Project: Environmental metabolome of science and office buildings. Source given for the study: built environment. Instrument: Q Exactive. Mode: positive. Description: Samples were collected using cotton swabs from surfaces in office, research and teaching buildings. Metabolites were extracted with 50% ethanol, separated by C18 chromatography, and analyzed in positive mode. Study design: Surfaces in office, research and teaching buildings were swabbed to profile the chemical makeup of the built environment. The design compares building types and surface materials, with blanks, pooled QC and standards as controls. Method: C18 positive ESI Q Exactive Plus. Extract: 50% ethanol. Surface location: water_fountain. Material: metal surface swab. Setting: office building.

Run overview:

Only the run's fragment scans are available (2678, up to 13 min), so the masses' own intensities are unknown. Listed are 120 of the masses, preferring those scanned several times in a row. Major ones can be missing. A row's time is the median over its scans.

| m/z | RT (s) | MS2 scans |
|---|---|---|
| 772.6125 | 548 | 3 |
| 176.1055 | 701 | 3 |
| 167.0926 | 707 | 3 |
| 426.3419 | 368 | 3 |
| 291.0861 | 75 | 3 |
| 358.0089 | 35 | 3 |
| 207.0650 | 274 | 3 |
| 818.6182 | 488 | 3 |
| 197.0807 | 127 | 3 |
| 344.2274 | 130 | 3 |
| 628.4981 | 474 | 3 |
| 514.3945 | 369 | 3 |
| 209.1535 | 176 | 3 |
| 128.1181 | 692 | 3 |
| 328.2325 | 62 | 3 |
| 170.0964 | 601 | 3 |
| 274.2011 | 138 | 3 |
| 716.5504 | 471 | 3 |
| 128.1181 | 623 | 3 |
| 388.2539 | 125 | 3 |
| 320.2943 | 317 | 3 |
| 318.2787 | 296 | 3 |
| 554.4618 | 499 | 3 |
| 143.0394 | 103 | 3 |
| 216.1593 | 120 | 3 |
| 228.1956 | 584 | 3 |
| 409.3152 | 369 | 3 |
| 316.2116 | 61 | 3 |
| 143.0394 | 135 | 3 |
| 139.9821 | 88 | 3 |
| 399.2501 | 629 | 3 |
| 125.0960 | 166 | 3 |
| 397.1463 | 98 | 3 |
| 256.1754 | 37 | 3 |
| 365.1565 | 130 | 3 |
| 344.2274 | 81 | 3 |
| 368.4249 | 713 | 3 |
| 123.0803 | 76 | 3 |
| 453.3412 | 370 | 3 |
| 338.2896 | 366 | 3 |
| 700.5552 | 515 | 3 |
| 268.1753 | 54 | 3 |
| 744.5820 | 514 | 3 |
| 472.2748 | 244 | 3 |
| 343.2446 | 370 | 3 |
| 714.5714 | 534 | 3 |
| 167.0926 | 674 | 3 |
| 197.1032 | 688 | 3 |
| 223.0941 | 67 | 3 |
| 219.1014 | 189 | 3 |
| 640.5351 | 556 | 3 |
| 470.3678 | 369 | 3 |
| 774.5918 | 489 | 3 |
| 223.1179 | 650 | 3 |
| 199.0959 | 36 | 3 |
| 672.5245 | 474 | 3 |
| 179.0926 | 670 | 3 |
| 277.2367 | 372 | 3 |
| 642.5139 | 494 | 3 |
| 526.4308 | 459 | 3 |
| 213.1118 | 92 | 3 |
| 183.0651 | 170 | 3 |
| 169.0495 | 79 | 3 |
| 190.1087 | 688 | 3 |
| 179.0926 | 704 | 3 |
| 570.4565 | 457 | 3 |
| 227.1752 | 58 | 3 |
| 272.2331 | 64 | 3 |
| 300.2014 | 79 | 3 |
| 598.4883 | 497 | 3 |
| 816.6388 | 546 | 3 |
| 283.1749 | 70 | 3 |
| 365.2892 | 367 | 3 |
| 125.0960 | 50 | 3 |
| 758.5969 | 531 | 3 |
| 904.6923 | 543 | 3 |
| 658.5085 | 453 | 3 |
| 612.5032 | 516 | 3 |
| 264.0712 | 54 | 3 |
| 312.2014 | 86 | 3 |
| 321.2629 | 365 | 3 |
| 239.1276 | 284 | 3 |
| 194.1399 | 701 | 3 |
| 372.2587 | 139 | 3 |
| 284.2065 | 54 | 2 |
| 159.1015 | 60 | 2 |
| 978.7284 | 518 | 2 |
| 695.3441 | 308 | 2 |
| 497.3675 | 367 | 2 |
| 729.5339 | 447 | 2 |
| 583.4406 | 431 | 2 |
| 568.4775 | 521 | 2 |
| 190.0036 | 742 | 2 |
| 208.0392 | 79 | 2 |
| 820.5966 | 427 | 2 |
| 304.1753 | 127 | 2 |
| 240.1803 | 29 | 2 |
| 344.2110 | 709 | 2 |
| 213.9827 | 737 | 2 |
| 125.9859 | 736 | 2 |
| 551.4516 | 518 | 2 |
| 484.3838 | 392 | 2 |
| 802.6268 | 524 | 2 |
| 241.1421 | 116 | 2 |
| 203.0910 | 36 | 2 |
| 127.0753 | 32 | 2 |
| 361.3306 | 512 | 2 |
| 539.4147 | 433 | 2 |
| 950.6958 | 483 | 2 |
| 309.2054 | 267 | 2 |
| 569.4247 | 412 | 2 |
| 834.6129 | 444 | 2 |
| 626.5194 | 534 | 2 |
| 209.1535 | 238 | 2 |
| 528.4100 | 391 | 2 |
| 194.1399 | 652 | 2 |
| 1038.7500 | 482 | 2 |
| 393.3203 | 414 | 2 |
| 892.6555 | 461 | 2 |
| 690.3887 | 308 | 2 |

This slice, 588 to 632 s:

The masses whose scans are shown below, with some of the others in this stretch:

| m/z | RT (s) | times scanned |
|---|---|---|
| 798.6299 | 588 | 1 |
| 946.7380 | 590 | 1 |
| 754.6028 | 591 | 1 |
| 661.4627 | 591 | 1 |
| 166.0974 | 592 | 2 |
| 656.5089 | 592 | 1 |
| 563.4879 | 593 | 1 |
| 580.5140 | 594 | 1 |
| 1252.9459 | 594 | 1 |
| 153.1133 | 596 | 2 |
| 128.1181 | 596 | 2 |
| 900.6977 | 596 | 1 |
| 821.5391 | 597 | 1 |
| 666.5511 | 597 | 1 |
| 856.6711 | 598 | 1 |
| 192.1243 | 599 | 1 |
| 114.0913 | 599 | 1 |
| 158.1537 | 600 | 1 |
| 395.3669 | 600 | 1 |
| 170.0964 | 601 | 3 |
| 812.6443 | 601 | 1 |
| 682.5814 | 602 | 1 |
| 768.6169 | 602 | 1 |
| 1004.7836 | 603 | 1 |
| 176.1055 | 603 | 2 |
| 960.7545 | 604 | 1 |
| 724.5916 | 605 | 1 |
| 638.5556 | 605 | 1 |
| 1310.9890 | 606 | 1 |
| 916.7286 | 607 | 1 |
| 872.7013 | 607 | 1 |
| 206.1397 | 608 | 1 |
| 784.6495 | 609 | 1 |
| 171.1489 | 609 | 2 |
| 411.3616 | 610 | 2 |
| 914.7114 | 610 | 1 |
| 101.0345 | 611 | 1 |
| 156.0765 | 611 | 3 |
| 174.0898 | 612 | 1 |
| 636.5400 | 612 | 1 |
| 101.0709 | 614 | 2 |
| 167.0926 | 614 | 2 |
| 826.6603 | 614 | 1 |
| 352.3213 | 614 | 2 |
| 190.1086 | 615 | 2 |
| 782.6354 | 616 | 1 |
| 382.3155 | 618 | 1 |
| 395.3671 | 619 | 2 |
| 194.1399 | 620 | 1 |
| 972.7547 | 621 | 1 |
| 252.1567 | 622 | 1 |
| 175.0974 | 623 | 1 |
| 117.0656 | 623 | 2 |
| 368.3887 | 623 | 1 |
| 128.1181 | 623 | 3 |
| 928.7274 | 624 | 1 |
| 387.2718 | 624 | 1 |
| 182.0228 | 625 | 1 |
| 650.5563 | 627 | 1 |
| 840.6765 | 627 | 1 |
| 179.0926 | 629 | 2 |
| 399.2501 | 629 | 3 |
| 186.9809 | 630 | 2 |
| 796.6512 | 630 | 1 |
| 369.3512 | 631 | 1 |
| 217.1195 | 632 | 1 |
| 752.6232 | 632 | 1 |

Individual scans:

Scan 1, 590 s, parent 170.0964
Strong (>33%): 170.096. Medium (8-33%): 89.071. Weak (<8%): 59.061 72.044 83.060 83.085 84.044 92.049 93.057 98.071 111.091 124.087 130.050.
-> Composition C12H12N+; not identified further.

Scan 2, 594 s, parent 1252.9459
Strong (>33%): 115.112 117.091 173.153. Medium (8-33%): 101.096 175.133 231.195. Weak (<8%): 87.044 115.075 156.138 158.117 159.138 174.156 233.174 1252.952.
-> By mass alone: 173.153 C10H21O2+, 117.091 C6H13O2+, 115.112 C7H15O+, 115.075 C6H11O2+, 101.096 C6H13O+.

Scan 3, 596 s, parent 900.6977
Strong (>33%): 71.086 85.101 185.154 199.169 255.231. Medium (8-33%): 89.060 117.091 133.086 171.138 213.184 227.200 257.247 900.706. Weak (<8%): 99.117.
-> By mass alone: 171.138 C10H19O2+, 117.091 C6H13O2+, 99.117 C7H15+, 89.060 C4H9O2+, 85.101 C6H13+, 71.086 C5H11+. Often a marker: 89.060 (polyethylene glycol unit); isomers are possible.

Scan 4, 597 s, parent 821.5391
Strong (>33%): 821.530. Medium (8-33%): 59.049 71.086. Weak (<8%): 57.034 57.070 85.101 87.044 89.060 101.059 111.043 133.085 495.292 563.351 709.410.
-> By mass alone: 101.059 C5H9O2+, 89.060 C4H9O2+, 87.044 C4H7O2+, 85.101 C6H13+, 71.086 C5H11+, 59.049 C3H7O+, 57.070 C4H9+, 57.034 C3H5O+. Often a marker: 89.060 (polyethylene glycol unit); isomers are possible.

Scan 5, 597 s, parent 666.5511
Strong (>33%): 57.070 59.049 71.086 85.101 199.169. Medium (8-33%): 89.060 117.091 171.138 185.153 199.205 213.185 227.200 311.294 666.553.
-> Best ion formula, uncertain: C36H76NO9+.
Fragment ions: 666.553 C36H76NO9+ precursor; 311.294 C20H39O2+; 227.200 C14H27O2+; 213.185 C13H25O2+; 199.205 C13H27O+; 199.169 C12H23O2+; 185.153 C11H21O2+; 171.138 C10H19O2+; 117.091 C6H13O2+; 85.101 C6H13+; 71.086 C5H11+; 59.049 C3H7O+; 57.070 C4H9+
Structure candidates for C36H72O9 [M+NH4]+, most likely first: 0.18 CCCCCCCCCCCCOCCOCCOCCOCCOCCOCCOCCOC(=O)CCCCCCCCC; 0.11 CCCCCCCCCCCC(=O)OCCOCCOCCOCCOCCOCCOCCOCCCCCCCCCC; 0.10 CCCCCCCCCCCCCCCCCC(=O)OCCOCCOCCOCCOCCOCCOCCOCCCC; 0.08 CCCCCCCCCCCCCOCCOCCOCCOCCOCCOCCOCCOC(=O)CCCCCCCC; 0.04 CCCCCCCCCCCCCCCCCCOCCOCCOCCOCCOCCOCCOCCOC(=O)CCC; 0.49 none of these

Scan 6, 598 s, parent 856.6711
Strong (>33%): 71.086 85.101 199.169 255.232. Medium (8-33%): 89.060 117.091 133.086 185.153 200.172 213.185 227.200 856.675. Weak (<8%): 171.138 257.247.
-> By mass alone: 171.138 C10H19O2+, 117.091 C6H13O2+, 89.060 C4H9O2+, 85.101 C6H13+, 71.086 C5H11+. Often a marker: 89.060 (polyethylene glycol unit); isomers are possible.

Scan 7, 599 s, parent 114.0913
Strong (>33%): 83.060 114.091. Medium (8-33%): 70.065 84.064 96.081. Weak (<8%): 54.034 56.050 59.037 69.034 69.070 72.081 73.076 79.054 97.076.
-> Ion C6H12NO+, likely [M+H]+ of C6H11NO; structure open.

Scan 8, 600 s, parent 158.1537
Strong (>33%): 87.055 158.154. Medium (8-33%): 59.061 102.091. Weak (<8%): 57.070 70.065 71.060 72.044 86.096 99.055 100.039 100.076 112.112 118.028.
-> Ion C9H20NO+, likely [M+H]+ of C9H19NO; structure open.

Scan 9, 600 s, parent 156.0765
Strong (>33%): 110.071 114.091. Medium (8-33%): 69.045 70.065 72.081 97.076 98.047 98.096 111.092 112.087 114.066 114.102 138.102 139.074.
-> Tentatively histidine, NC(Cc1c[nH]cn1)C(=O)O (C6H9N3O2, [M+H]+).
Fragment ions: 139.074 C6H9N3O+•; 114.066 C4H8N3O+; 112.087 C5H10N3+; 110.071 C5H8N3+; 97.076 C5H9N2+; 72.081 C4H10N+; 70.065 C4H8N+; 69.045 C3H5N2+
Structure candidates for C6H9N3O2 [M+H]+, most likely first: 0.56 histidine, NC(Cc1c[nH]cn1)C(=O)O; 0.44 none of these

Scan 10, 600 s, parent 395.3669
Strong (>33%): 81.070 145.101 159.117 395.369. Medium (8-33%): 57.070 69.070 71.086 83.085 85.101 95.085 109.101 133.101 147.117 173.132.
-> Ion C29H47+, likely [M+H-2H2O]+ of C29H50O2; structure open. Class: Steroids and steroid derivatives.
Fragment ions: 395.369 C29H47+ precursor; 173.132 C13H17+; 159.117 C12H15+; 147.117 C11H15+; 145.101 C11H13+; 109.101 C8H13+; 95.085 C7H11+; 85.101 C6H13+; 83.085 C6H11+; 81.070 C6H9+; 71.086 C5H11+; 69.070 C5H9+; 57.070 C4H9+

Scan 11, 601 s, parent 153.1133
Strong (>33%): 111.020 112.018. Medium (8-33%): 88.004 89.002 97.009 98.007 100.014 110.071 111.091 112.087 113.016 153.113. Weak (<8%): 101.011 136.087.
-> Composition C7H13N4+; not identified further. A better scan would help confirm this. Some main peaks are unassigned, so the spectrum may be mixed.

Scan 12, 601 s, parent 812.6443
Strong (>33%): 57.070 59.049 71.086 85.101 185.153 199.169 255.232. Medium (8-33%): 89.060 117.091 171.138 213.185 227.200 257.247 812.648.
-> By mass alone: 171.138 C10H19O2+, 117.091 C6H13O2+, 89.060 C4H9O2+, 85.101 C6H13+, 71.086 C5H11+, 59.049 C3H7O+, 57.070 C4H9+.

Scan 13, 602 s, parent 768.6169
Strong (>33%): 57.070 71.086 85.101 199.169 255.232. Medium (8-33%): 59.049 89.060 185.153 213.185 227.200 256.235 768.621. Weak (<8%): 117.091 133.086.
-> By mass alone: 117.091 C6H13O2+, 89.060 C4H9O2+, 85.101 C6H13+, 71.086 C5H11+, 59.049 C3H7O+, 57.070 C4H9+. Often a marker: 89.060 (polyethylene glycol unit); isomers are possible.

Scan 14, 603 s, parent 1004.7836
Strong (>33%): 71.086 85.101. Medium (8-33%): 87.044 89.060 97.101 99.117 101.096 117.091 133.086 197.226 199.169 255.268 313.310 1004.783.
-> By mass alone: 117.091 C6H13O2+, 101.096 C6H13O+, 99.117 C7H15+, 97.101 C7H13+, 89.060 C4H9O2+, 87.044 C4H7O2+, 85.101 C6H13+, 71.086 C5H11+. Often a marker: 89.060 (polyethylene glycol unit); isomers are possible.

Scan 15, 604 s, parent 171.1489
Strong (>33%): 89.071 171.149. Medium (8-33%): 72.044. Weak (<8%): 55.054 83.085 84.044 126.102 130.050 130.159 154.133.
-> Ion C9H19N2O+, likely [M+H]+ of C9H18N2O; structure open.
Fragment ions: 171.149 C9H19N2O+ precursor; 89.071 C3H9N2O+; 84.044 C4H6NO+; 83.085 C6H11+; 72.044 C3H6NO+
Structure candidates for C9H18N2O [M+H]+, most likely first: 0.25 3-Cyclohexyl-1,1-dimethylurea, CN(C)C(=O)NC1CCCCC1; 0.75 none of these

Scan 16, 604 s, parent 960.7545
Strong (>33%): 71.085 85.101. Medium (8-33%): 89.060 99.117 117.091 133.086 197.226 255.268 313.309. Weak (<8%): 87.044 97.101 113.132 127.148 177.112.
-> By mass alone: 127.148 C9H19+, 117.091 C6H13O2+, 113.132 C8H17+, 99.117 C7H15+, 97.101 C7H13+, 89.060 C4H9O2+, 87.044 C4H7O2+, 85.101 C6H13+, 71.085 C5H11+. Often a marker: 89.060 (polyethylene glycol unit); isomers are possible.

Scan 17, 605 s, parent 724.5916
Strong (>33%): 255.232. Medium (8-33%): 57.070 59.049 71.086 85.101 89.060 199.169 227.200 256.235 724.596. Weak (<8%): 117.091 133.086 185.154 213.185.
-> Candidate ion formulas, none certain: C39H82NO10+ 0.14. By mass alone: 89.060 C4H9O2+, 85.101 C6H13+, 71.086 C5H11+, 59.049 C3H7O+, 57.070 C4H9+.

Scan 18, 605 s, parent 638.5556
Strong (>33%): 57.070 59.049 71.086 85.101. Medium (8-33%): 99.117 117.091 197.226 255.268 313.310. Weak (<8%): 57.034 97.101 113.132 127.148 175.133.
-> Ion C35H76NO8+, likely [M+NH4]+ of C35H72O8; structure open. Class: Organooxygen compounds.
Fragment ions: 313.310 C20H41O2+; 255.268 C17H35O+; 197.226 C14H29+; 175.133 C9H19O3+; 127.148 C9H19+; 117.091 C6H13O2+; 113.132 C8H17+; 99.117 C7H15+; 97.101 C7H13+; 85.101 C6H13+; 71.086 C5H11+; 59.049 C3H7O+; 57.070 C4H9+; 57.034 C3H5O+
Structure candidates for C35H72O8 [M+NH4]+, most likely first: 0.16 CCCCCCCCCCCCCCOCC(C)OCC(C)OCC(C)OCC(C)OCC(C)OCC(C)OCC(C)O (in silico); 0.84 none of these

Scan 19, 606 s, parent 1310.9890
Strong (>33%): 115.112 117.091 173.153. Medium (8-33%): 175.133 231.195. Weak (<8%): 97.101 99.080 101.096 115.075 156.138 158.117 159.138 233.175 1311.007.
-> By mass alone: 173.153 C10H21O2+, 156.138 C9H18NO+, 117.091 C6H13O2+, 115.112 C7H15O+, 115.075 C6H11O2+, 101.096 C6H13O+.

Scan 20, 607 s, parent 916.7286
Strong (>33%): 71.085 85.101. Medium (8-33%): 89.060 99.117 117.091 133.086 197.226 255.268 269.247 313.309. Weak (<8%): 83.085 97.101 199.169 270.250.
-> By mass alone: 117.091 C6H13O2+, 99.117 C7H15+, 97.101 C7H13+, 89.060 C4H9O2+, 85.101 C6H13+, 83.085 C6H11+, 71.085 C5H11+. Often a marker: 89.060 (polyethylene glycol unit); isomers are possible.

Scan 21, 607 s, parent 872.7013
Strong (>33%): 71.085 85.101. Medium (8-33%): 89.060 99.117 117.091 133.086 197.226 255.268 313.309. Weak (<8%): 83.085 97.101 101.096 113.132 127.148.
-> By mass alone: 127.148 C9H19+, 117.091 C6H13O2+, 113.132 C8H17+, 101.096 C6H13O+, 99.117 C7H15+, 97.101 C7H13+, 89.060 C4H9O2+, 85.101 C6H13+, 83.085 C6H11+, 71.085 C5H11+. Often a marker: 89.060 (polyethylene glycol unit); isomers are possible.

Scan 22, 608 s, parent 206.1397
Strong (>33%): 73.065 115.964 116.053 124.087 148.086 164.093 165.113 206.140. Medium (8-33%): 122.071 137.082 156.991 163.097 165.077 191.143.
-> Best ion formula, uncertain: C10H16N5+. A better scan would help confirm this.
Fragment ions: 206.140 C10H16N5+ precursor; 165.113 C8H13N4+; 164.093 C7H10N5+; 163.097 C8H11N4+; 148.086 C8H10N3+; 137.082 C6H9N4+; 124.087 C6H10N3+; 122.071 C6H8N3+

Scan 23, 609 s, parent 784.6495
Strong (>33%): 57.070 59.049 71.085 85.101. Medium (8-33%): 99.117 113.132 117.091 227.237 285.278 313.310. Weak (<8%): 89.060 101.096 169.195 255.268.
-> Best ion formula, uncertain: C42H90NO11+.
Fragment ions: 313.310 C20H41O2+; 285.278 C18H37O2+; 255.268 C17H35O+; 227.237 C15H31O+; 169.195 C12H25+; 117.091 C6H13O2+; 113.132 C8H17+; 101.096 C6H13O+; 99.117 C7H15+; 85.101 C6H13+; 71.085 C5H11+; 59.049 C3H7O+; 57.070 C4H9+
Structure candidates for C42H86O11 [M+NH4]+, most likely first: 0.10 CCCCCCCCCCCCOCC(C)OCC(C)OCC(C)OCC(C)OCC(C)OCC(C)OCC(C)OCC(C)OCC(C)OCC(C)O (in silico); 0.90 none of these

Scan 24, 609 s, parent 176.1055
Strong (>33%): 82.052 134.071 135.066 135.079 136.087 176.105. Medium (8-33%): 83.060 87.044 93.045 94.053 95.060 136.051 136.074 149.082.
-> By mass alone: 149.082 C7H9N4+, 136.087 C7H10N3+, 135.066 C6H7N4+, 134.071 C7H8N3+.

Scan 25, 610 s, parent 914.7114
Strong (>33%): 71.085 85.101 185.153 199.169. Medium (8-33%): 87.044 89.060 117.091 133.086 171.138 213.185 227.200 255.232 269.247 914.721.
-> By mass alone: 171.138 C10H19O2+, 117.091 C6H13O2+, 89.060 C4H9O2+, 87.044 C4H7O2+, 85.101 C6H13+, 71.085 C5H11+. Often a marker: 89.060 (polyethylene glycol unit); isomers are possible.

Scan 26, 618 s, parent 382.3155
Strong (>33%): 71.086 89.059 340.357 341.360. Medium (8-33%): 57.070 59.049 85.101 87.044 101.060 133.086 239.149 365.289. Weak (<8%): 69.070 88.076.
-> Mass differences fit NH3 to 365.289. By mass alone: 101.060 C5H9O2+, 89.059 C4H9O2+, 88.076 C4H10NO+, 87.044 C4H7O2+, 85.101 C6H13+, 71.086 C5H11+, 69.070 C5H9+, 59.049 C3H7O+, 57.070 C4H9+. Often a marker: 89.059 (polyethylene glycol unit); isomers are possible.

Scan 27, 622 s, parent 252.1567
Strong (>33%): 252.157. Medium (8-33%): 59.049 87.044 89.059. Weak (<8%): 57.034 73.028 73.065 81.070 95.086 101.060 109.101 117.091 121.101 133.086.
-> Candidate ion formulas, none certain: C12H23NNaO3+ 0.08. By mass alone: 117.091 C6H13O2+, 109.101 C8H13+, 101.060 C5H9O2+, 95.086 C7H11+, 89.059 C4H9O2+, 87.044 C4H7O2+, 81.070 C6H9+, 73.065 C4H9O+, 73.028 C3H5O2+, 59.049 C3H7O+, 57.034 C3H5O+. Often a marker: 89.059 (polyethylene glycol unit); isomers are possible.

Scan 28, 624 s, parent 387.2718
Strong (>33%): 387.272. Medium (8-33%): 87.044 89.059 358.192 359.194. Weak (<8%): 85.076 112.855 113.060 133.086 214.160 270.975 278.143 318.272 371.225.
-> Best ion formula, uncertain: C24H36NO3+. The selected precursor is its M+1 isotope peak.

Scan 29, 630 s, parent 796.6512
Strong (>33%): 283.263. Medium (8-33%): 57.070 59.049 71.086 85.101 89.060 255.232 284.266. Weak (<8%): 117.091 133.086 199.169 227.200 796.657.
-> By mass alone: 89.060 C4H9O2+, 85.101 C6H13+, 71.086 C5H11+, 59.049 C3H7O+, 57.070 C4H9+.

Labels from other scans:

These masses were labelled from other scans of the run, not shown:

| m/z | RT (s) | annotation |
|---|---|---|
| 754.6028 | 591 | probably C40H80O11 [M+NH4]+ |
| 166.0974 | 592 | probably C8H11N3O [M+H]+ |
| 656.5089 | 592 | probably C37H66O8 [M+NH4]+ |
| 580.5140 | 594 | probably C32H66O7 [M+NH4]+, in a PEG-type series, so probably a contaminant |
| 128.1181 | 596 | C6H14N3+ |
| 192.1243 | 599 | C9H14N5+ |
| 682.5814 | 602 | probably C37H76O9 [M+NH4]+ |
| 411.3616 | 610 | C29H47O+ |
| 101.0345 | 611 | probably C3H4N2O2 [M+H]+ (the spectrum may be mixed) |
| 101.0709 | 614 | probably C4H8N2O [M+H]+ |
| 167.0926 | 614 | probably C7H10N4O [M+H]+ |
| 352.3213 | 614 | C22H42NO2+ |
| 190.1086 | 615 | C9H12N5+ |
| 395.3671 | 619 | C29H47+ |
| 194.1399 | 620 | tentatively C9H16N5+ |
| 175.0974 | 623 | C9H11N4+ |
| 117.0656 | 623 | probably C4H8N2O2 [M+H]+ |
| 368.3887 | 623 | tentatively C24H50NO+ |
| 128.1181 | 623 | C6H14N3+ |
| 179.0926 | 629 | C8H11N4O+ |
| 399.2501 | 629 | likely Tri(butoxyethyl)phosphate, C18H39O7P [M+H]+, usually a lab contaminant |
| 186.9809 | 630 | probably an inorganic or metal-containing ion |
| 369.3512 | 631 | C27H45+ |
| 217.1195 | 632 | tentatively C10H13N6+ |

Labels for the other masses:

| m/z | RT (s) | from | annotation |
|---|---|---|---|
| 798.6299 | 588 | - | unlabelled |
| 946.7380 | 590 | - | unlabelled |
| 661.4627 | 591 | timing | probably [M+Na]+ of the molecule that gives 656.5089 (C37H66O8) |
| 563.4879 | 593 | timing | probably [M+H]+ of the molecule that gives 580.5140 (C32H66O7), in a PEG-type series, so probably a contaminant |
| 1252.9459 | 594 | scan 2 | unlabelled |
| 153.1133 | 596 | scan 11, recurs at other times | probably C7H13N4+ (the spectrum may be mixed) (perhaps background, or a peak's tail) |
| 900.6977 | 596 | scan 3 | unlabelled |
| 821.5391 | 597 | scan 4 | unlabelled |
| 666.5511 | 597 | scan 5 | tentatively C36H76NO9+ |
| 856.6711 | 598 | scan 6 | unlabelled |
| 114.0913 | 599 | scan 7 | probably C6H11NO [M+H]+ |
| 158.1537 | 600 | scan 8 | probably C9H19NO [M+H]+ |
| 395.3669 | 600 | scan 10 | probably C29H50O2 [M+H-2H2O]+ |
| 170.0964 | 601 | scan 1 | probably C12H12N+ |
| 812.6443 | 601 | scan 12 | unlabelled |
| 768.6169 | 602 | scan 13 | unlabelled |
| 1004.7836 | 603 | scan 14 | unlabelled |
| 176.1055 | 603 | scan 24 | unlabelled |
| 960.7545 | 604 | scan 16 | unlabelled |
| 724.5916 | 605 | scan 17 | unlabelled |
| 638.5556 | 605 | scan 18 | probably C35H72O8 [M+NH4]+ |
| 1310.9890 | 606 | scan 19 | unlabelled |
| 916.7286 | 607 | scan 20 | unlabelled |
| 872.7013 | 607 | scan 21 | unlabelled |
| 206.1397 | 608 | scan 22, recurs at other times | tentatively C10H16N5+ (perhaps background, or a peak's tail) |
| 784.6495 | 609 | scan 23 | tentatively C42H90NO11+ |
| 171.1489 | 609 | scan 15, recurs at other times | probably C9H18N2O [M+H]+ (perhaps background, or a peak's tail) |
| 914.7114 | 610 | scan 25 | unlabelled |
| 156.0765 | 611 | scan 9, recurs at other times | tentatively histidine, C6H9N3O2 [M+H]+ (perhaps background, or a peak's tail) |
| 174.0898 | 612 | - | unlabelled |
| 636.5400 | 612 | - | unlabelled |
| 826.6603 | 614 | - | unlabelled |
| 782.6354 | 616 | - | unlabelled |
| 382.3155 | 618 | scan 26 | unlabelled |
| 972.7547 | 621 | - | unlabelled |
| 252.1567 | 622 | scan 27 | unlabelled |
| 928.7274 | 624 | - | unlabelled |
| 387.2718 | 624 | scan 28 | perhaps an isotope peak of C24H36NO3+ |
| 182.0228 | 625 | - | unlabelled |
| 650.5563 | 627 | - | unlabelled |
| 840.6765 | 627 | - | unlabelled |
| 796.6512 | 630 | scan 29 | unlabelled |
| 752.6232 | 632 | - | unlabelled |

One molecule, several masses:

- At 592 s, 2 masses probably come from one molecule, C37H66O8: 656.5089 [M+NH4]+ and 661.4627 [M+Na]+.
- At 594 s, 2 masses probably come from one molecule, C32H66O7, in a PEG-type series, so probably a contaminant: 580.5140 [M+NH4]+ and 563.4879 [M+H]+.